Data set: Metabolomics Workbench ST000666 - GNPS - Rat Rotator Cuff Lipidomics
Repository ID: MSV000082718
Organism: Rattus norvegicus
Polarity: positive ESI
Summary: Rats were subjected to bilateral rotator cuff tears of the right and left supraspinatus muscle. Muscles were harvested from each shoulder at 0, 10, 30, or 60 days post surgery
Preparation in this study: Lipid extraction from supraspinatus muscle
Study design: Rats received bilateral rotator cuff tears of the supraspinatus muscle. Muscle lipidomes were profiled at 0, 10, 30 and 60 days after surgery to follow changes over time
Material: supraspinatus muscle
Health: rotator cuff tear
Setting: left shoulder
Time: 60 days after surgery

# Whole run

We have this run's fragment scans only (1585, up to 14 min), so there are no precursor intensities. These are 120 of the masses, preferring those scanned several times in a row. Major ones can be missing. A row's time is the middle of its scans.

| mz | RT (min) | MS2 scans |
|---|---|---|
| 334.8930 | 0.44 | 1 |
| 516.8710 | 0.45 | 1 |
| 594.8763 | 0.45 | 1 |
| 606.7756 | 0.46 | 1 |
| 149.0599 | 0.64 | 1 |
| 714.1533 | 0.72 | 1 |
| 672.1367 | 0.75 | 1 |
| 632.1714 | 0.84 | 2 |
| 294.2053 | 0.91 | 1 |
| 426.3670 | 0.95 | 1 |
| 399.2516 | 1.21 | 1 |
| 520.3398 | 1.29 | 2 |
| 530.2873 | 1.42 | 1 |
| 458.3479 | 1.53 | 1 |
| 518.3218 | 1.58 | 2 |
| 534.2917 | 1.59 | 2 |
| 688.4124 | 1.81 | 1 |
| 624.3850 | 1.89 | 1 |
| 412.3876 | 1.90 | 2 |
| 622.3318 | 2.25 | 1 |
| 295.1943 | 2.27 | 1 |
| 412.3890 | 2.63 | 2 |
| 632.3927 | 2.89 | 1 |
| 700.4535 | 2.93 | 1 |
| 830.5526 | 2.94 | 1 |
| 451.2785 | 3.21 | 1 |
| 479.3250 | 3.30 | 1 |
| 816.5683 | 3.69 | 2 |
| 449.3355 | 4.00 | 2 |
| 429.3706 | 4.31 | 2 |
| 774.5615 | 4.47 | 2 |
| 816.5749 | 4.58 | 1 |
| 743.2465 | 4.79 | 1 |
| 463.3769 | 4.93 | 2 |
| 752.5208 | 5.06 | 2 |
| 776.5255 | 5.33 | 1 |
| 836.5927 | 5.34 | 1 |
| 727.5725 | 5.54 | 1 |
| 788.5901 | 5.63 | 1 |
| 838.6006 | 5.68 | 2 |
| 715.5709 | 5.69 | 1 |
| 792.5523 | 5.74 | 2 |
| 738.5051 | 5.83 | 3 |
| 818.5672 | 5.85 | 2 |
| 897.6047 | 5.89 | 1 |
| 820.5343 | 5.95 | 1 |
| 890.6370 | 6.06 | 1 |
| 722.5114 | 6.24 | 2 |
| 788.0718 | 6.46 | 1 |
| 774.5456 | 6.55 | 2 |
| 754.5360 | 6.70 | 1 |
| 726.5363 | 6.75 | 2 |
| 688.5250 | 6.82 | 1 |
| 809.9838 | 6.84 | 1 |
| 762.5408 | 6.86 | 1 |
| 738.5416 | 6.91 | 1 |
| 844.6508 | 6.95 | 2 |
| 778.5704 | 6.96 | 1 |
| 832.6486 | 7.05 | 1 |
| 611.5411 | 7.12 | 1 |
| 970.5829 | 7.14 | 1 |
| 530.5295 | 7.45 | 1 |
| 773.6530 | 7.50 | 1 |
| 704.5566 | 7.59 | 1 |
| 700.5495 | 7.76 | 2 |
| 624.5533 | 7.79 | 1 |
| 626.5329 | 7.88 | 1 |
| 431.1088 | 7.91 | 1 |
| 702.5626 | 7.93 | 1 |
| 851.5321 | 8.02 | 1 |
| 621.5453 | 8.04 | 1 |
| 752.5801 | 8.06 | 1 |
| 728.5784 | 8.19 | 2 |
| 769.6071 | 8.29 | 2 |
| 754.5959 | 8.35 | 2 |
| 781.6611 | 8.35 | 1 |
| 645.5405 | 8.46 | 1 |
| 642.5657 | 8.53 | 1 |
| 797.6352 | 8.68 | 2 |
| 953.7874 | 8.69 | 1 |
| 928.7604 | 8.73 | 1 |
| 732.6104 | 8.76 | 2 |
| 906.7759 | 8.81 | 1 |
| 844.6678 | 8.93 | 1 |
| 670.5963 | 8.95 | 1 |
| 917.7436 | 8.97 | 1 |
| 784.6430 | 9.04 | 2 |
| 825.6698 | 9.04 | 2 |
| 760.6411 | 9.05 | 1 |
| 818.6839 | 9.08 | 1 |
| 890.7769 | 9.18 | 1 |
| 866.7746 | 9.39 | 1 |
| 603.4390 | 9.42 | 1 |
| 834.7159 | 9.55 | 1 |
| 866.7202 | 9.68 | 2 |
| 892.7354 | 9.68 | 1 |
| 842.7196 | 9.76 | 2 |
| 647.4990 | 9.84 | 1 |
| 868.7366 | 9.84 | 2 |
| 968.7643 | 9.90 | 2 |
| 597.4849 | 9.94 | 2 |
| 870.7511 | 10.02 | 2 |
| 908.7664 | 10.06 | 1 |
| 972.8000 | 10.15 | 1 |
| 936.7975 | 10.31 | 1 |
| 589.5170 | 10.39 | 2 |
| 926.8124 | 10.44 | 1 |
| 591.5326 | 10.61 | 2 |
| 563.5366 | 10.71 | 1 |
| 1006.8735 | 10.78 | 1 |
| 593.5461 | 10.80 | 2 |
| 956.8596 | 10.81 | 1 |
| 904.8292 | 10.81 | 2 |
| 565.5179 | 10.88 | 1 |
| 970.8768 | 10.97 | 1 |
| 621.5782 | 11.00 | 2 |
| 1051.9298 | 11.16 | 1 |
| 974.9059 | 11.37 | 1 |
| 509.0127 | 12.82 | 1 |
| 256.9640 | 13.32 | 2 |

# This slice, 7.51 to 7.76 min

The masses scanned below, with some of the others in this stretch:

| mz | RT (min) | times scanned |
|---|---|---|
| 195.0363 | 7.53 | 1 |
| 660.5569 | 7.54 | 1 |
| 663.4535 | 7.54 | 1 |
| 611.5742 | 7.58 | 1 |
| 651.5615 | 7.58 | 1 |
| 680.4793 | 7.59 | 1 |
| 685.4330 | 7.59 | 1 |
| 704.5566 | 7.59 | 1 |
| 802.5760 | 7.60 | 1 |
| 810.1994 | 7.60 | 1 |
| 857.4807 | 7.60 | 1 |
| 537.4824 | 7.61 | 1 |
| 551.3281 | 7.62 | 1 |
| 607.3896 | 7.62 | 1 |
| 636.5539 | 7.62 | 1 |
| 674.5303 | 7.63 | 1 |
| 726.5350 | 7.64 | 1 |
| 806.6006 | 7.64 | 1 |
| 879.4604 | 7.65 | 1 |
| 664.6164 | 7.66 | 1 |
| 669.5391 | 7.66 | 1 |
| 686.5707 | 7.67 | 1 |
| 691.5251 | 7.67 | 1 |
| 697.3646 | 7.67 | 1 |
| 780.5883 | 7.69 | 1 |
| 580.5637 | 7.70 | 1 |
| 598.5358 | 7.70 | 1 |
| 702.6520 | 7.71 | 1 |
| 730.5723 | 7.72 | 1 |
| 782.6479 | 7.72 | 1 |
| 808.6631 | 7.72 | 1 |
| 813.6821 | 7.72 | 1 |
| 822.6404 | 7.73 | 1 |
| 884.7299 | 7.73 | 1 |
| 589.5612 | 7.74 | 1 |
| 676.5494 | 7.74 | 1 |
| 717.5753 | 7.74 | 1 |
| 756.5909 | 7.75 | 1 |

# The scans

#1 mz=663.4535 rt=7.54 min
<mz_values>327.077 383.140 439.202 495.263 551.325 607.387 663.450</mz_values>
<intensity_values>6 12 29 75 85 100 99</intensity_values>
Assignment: Neutral formula C42H63O4P ([M+H]+); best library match Tris(2,4-di-tert-butylphenyl)phosphate, SMILES c1(OP(=O)(Oc2ccc(C(C)(C)C)cc2C(C)(C)C)Oc2ccc(C(C)(C)C)cc2C(C)(C)C)ccc(C(C)(C)C)cc1C(C)(C)C.
Peak assignments: 383.140: C22H24O4P+; 439.202: C26H32O4P+; 495.263: C30H40O4P+ (loss of C12H24); 551.325: C34H48O4P+ (loss of C8H16); 607.387: C38H56O4P+ (loss of C4H8); 663.450: C42H64O4P+ precursor

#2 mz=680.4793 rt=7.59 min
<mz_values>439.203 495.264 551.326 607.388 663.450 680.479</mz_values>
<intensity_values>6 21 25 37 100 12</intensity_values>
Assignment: Elutes with scan 1, and together they fit one molecule, C42H63O4P, as [M+H]+ there and [M+NH4]+ here. [M+NH4]+ of C42H63O4P, probably Tris(2,4-di-tert-butylphenyl)phosphate, CC(C)(C)c1ccc(OP(=O)(Oc2ccc(C(C)(C)C)cc2C(C)(C)C)Oc2ccc(C(C)(C)C)cc2C(C)(C)C)c(C(C)(C)C)c1. (p = 0.73). Likely class: Organic phosphoric acids and derivatives.
Ranked candidates for C42H63O4P [M+NH4]+: Tris(2,4-di-tert-butylphenyl)phosphate, CC(C)(C)c1ccc(OP(=O)(Oc2ccc(C(C)(C)C)cc2C(C)(C)C)Oc2ccc(C(C)(C)C)cc2C(C)(C)C)c(C(C)(C)C)c1 (0.73); tris(3,5-ditert-butylphenyl) phosphate, CC(C)(C)c1cc(OP(=O)(Oc2cc(C(C)(C)C)cc(C(C)(C)C)c2)Oc2cc(C(C)(C)C)cc(C(C)(C)C)c2)cc(C(C)(C)C)c1 (0.04); none of these (0.23)
Peak assignments: 439.203: C26H32O4P+; 495.264: C30H40O4P+ (loss of C12H27N); 551.326: C34H48O4P+ (loss of C8H19N); 607.388: C38H56O4P+ (loss of C4H11N); 663.450: C42H64O4P+ (loss of NH3); 680.479: C42H67NO4P+ precursor

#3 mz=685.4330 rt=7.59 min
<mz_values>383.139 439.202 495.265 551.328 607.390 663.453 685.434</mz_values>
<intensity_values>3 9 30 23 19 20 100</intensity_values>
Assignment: Elutes with scan 1, and the two masses fit one molecule, C42H63O4P, as [M+H]+ there and [M+Na]+ here. The ion is then C42H63NaO4P+.
Peak assignments: 607.390: C36H57NaO4P+ (loss of C6H6); 685.434: C42H63NaO4P+ precursor

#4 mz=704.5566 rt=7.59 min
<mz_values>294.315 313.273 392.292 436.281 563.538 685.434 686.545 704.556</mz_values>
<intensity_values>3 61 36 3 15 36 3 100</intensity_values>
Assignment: Likely formula C39H78NO7P ([M+H]+, ion C39H79NO7P+). (p = 0.97).
Peak assignments: 294.315: C20H40N+; 313.273: C19H37O3+; 392.292: C20H43NO4P+; 436.281: C21H43NO6P+; 563.538: C37H71O3+ (loss of C2H8NO4P); 686.545: C39H77NO6P+ (loss of H2O); 704.556: C39H79NO7P+ precursor

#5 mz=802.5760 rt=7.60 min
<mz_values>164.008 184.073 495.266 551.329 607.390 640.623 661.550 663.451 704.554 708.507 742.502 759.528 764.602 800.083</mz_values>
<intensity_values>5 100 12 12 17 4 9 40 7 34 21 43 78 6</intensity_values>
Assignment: Level 4: C47H81NO7P+.
Peak assignments: 184.073: C5H15NO4P+; 759.528: C45H76O7P+ (loss of C2H5N)

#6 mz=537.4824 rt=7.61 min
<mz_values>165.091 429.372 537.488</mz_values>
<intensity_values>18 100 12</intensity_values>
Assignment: Best ion formula, uncertain: C34H65O4+. A better scan would help confirm this. Much of the strong signal is not assigned to this ion.

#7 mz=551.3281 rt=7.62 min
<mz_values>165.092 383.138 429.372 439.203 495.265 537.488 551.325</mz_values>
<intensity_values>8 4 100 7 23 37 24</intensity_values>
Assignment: Best ion formula, uncertain: C34H48O4P+. A better scan would help confirm this. Much of the strong signal is not assigned to this ion.

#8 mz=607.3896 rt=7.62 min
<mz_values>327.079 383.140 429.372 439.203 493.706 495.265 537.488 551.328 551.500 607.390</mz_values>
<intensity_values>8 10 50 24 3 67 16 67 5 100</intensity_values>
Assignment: Best ion formula, uncertain: C38H56O4P+. (p = 0.62).
Peak assignments: 383.140: C22H24O4P+; 439.203: C26H32O4P+ (loss of C12H24); 495.265: C30H40O4P+ (loss of C8H16); 551.328: C34H48O4P+ (loss of C4H8); 607.390: C38H56O4P+ precursor

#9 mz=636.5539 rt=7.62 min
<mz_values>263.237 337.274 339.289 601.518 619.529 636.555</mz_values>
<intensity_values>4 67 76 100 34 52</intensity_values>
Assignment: The fragments point to diacylglycerol: DG 18:1_18:2, C39H70O5, [M+NH4]+.
Peak assignments: 263.237: C18H31O+; 337.274: C21H37O3+; 339.289: C21H39O3+; 601.518: C39H69O4+ (loss of H2O + NH3); 619.529: C39H71O5+ (loss of NH3); 636.555: C39H74NO5+ precursor

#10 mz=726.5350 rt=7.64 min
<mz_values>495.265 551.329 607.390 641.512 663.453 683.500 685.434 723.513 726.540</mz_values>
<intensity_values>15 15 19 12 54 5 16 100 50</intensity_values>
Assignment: Appears at about the same time as scan 4, and the two masses fit one molecule, C39H78NO7P, as [M+H]+ there and [M+Na]+ here. The ion is then C39H78NNaO7P+.

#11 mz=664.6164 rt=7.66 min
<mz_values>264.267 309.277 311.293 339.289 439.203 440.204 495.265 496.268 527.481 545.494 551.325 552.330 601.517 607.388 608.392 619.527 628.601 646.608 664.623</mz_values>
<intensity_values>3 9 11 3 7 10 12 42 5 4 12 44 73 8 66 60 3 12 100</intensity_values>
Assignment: Best ion formula, uncertain: C42H82NO4+.

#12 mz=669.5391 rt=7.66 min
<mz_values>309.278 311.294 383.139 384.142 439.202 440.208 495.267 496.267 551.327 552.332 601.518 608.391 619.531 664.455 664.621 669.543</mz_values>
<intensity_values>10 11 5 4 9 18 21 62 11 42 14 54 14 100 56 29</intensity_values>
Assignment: Best ion formula, uncertain: C43H73O5+. A better scan would help confirm this. Much of the strong signal is not assigned to this ion.

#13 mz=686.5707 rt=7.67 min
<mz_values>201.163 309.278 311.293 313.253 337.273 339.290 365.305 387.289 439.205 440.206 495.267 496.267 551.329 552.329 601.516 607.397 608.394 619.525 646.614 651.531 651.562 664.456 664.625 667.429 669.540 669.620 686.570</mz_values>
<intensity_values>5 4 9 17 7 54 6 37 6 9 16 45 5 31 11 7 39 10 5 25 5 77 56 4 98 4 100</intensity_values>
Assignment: Fragments are those of a diacylglycerol. Mass fits DG 18:1_22:5, C43H72O5, as [M+NH4]+.
Peak assignments: 201.163: C15H21+; 309.278: C20H37O2+; 311.293: C20H39O2+; 313.253: C22H33O+; 337.273: C21H37O3+; 339.290: C21H39O3+; 365.305: C23H41O3+; 387.289: C25H39O3+; 601.516: C39H69O4+ (loss of C4H7NO); 651.531: C43H71O4+ (loss of H2O + NH3); 686.570: C43H76NO5+ precursor

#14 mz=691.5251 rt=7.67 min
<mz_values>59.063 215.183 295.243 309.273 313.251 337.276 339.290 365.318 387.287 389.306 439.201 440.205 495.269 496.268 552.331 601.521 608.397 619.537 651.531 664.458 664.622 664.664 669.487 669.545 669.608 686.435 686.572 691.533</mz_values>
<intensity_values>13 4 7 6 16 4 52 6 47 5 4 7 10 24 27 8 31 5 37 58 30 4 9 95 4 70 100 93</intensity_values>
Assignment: Appears at about the same time as scan 13, and together they fit one molecule, C43H72O5, as [M+NH4]+ there and [M+Na]+ here. That would make the ion C43H72NaO5+.

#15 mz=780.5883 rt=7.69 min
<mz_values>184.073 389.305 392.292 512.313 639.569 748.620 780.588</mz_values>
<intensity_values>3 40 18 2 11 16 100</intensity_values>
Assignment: Ion formula C45H83NO7P+; adduct and structure open. (p = 0.99). Likely class: Glycerophospholipids.
Peak assignments: 184.073: C5H15NO4P+; 389.305: C25H41O3+; 392.292: C20H43NO4P+; 512.313: C27H47NO6P+; 639.569: C43H75O3+ (loss of C2H8NO4P); 780.588: C45H83NO7P+ precursor

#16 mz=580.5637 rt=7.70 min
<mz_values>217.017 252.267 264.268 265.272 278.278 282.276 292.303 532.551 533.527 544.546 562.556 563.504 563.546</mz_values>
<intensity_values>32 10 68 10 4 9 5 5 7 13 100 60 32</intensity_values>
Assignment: Likely formula C37H73NO3 ([M+H]+, ion C37H74NO3+). (p = 0.82).
Peak assignments: 264.268: C18H34N+; 533.527: C36H69O2+ (loss of CH5NO); 544.546: C37H70NO+ (loss of 2 H2O); 562.556: C37H72NO2+ (loss of H2O)

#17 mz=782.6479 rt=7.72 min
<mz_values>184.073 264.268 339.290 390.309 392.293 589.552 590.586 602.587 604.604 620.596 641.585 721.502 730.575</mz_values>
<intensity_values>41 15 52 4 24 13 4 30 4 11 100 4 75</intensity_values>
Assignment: Neutral losses: C6H10O5 to 620.596, C6H12O6 to 602.587. No confident formula. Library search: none.

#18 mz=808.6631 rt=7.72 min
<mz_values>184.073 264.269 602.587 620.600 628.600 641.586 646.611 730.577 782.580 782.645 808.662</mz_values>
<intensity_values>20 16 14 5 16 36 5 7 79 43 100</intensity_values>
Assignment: Best ion formula, uncertain: C46H91NNaO8+. A better scan would help confirm this. (p = 0.78).
Peak assignments: 264.269: C18H34N+; 628.600: C40H79NNaO2+ (loss of C6H12O6); 646.611: C40H81NNaO3+ (loss of C6H10O5); 782.645: C44H89NNaO8+ (loss of C2H2); 808.662: C46H91NNaO8+ precursor

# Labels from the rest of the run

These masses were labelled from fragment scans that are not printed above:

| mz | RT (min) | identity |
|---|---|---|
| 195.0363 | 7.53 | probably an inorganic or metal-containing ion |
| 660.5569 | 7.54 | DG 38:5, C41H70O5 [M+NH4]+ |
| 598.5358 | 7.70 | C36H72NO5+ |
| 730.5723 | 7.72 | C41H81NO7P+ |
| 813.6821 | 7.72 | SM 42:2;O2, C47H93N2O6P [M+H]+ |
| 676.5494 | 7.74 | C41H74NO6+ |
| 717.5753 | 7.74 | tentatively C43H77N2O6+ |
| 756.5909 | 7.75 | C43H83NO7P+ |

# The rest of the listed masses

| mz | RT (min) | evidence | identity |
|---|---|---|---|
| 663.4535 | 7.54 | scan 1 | putatively Tris(2,4-di-tert-butylphenyl)phosphate, C42H63O4P [M+H]+, usually a lab contaminant |
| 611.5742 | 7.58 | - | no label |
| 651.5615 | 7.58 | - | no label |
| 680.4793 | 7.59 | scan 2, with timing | probably [M+NH4]+ of the molecule that gives 663.4535 (putatively Tris(2,4-di-tert-butylphenyl)phosphate), usually a lab contaminant |
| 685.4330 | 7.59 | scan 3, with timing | probably [M+Na]+ of the molecule that gives 663.4535 (putatively Tris(2,4-di-tert-butylphenyl)phosphate), usually a lab contaminant |
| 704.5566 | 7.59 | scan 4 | probably C39H78NO7P [M+H]+ |
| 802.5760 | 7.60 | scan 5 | C47H81NO7P+ |
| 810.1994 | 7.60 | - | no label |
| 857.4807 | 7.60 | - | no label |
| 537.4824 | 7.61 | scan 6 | tentatively C34H65O4+ (the spectrum may be mixed) |
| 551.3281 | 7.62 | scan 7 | tentatively C34H48O4P+ (the spectrum may be mixed) |
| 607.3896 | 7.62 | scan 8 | tentatively C38H56O4P+ |
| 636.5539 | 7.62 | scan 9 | DG 18:1_18:2, C39H70O5 [M+NH4]+ |
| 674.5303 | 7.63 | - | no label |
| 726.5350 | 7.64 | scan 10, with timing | probably [M+Na]+ of the molecule that gives 704.5566 (C39H78NO7P) |
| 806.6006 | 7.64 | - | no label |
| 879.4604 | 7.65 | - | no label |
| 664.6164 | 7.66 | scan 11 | tentatively C42H82NO4+ |
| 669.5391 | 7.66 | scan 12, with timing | probably [M+H]+ of the molecule that gives 686.5707 (DG 18:1_22:5) |
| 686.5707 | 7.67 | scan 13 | DG 18:1_22:5, C43H72O5 [M+NH4]+ |
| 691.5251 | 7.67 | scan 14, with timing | probably [M+Na]+ of the molecule that gives 686.5707 (DG 18:1_22:5) |
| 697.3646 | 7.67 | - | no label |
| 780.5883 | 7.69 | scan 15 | C45H83NO7P+ |
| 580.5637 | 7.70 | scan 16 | probably C37H73NO3 [M+H]+ |
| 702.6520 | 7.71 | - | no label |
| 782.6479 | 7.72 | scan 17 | no label |
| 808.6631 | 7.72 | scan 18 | tentatively C46H91NNaO8+ |
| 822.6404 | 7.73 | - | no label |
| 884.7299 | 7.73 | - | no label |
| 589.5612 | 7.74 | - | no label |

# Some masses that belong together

- At 7.54 min, 3 masses probably come from one molecule, putatively Tris(2,4-di-tert-butylphenyl)phosphate (C42H63O4P), usually a lab contaminant: 663.4535 [M+H]+, 685.4330 [M+Na]+ and 680.4793 [M+NH4]+.
- At 7.59 min, 2 masses probably come from one molecule, C39H78NO7P: 704.5566 [M+H]+ and 726.5350 [M+Na]+.
- At 7.67 min, 3 masses probably come from one molecule, DG 18:1_22:5 (C43H72O5): 686.5707 [M+NH4]+, 669.5391 [M+H]+ and 691.5251 [M+Na]+.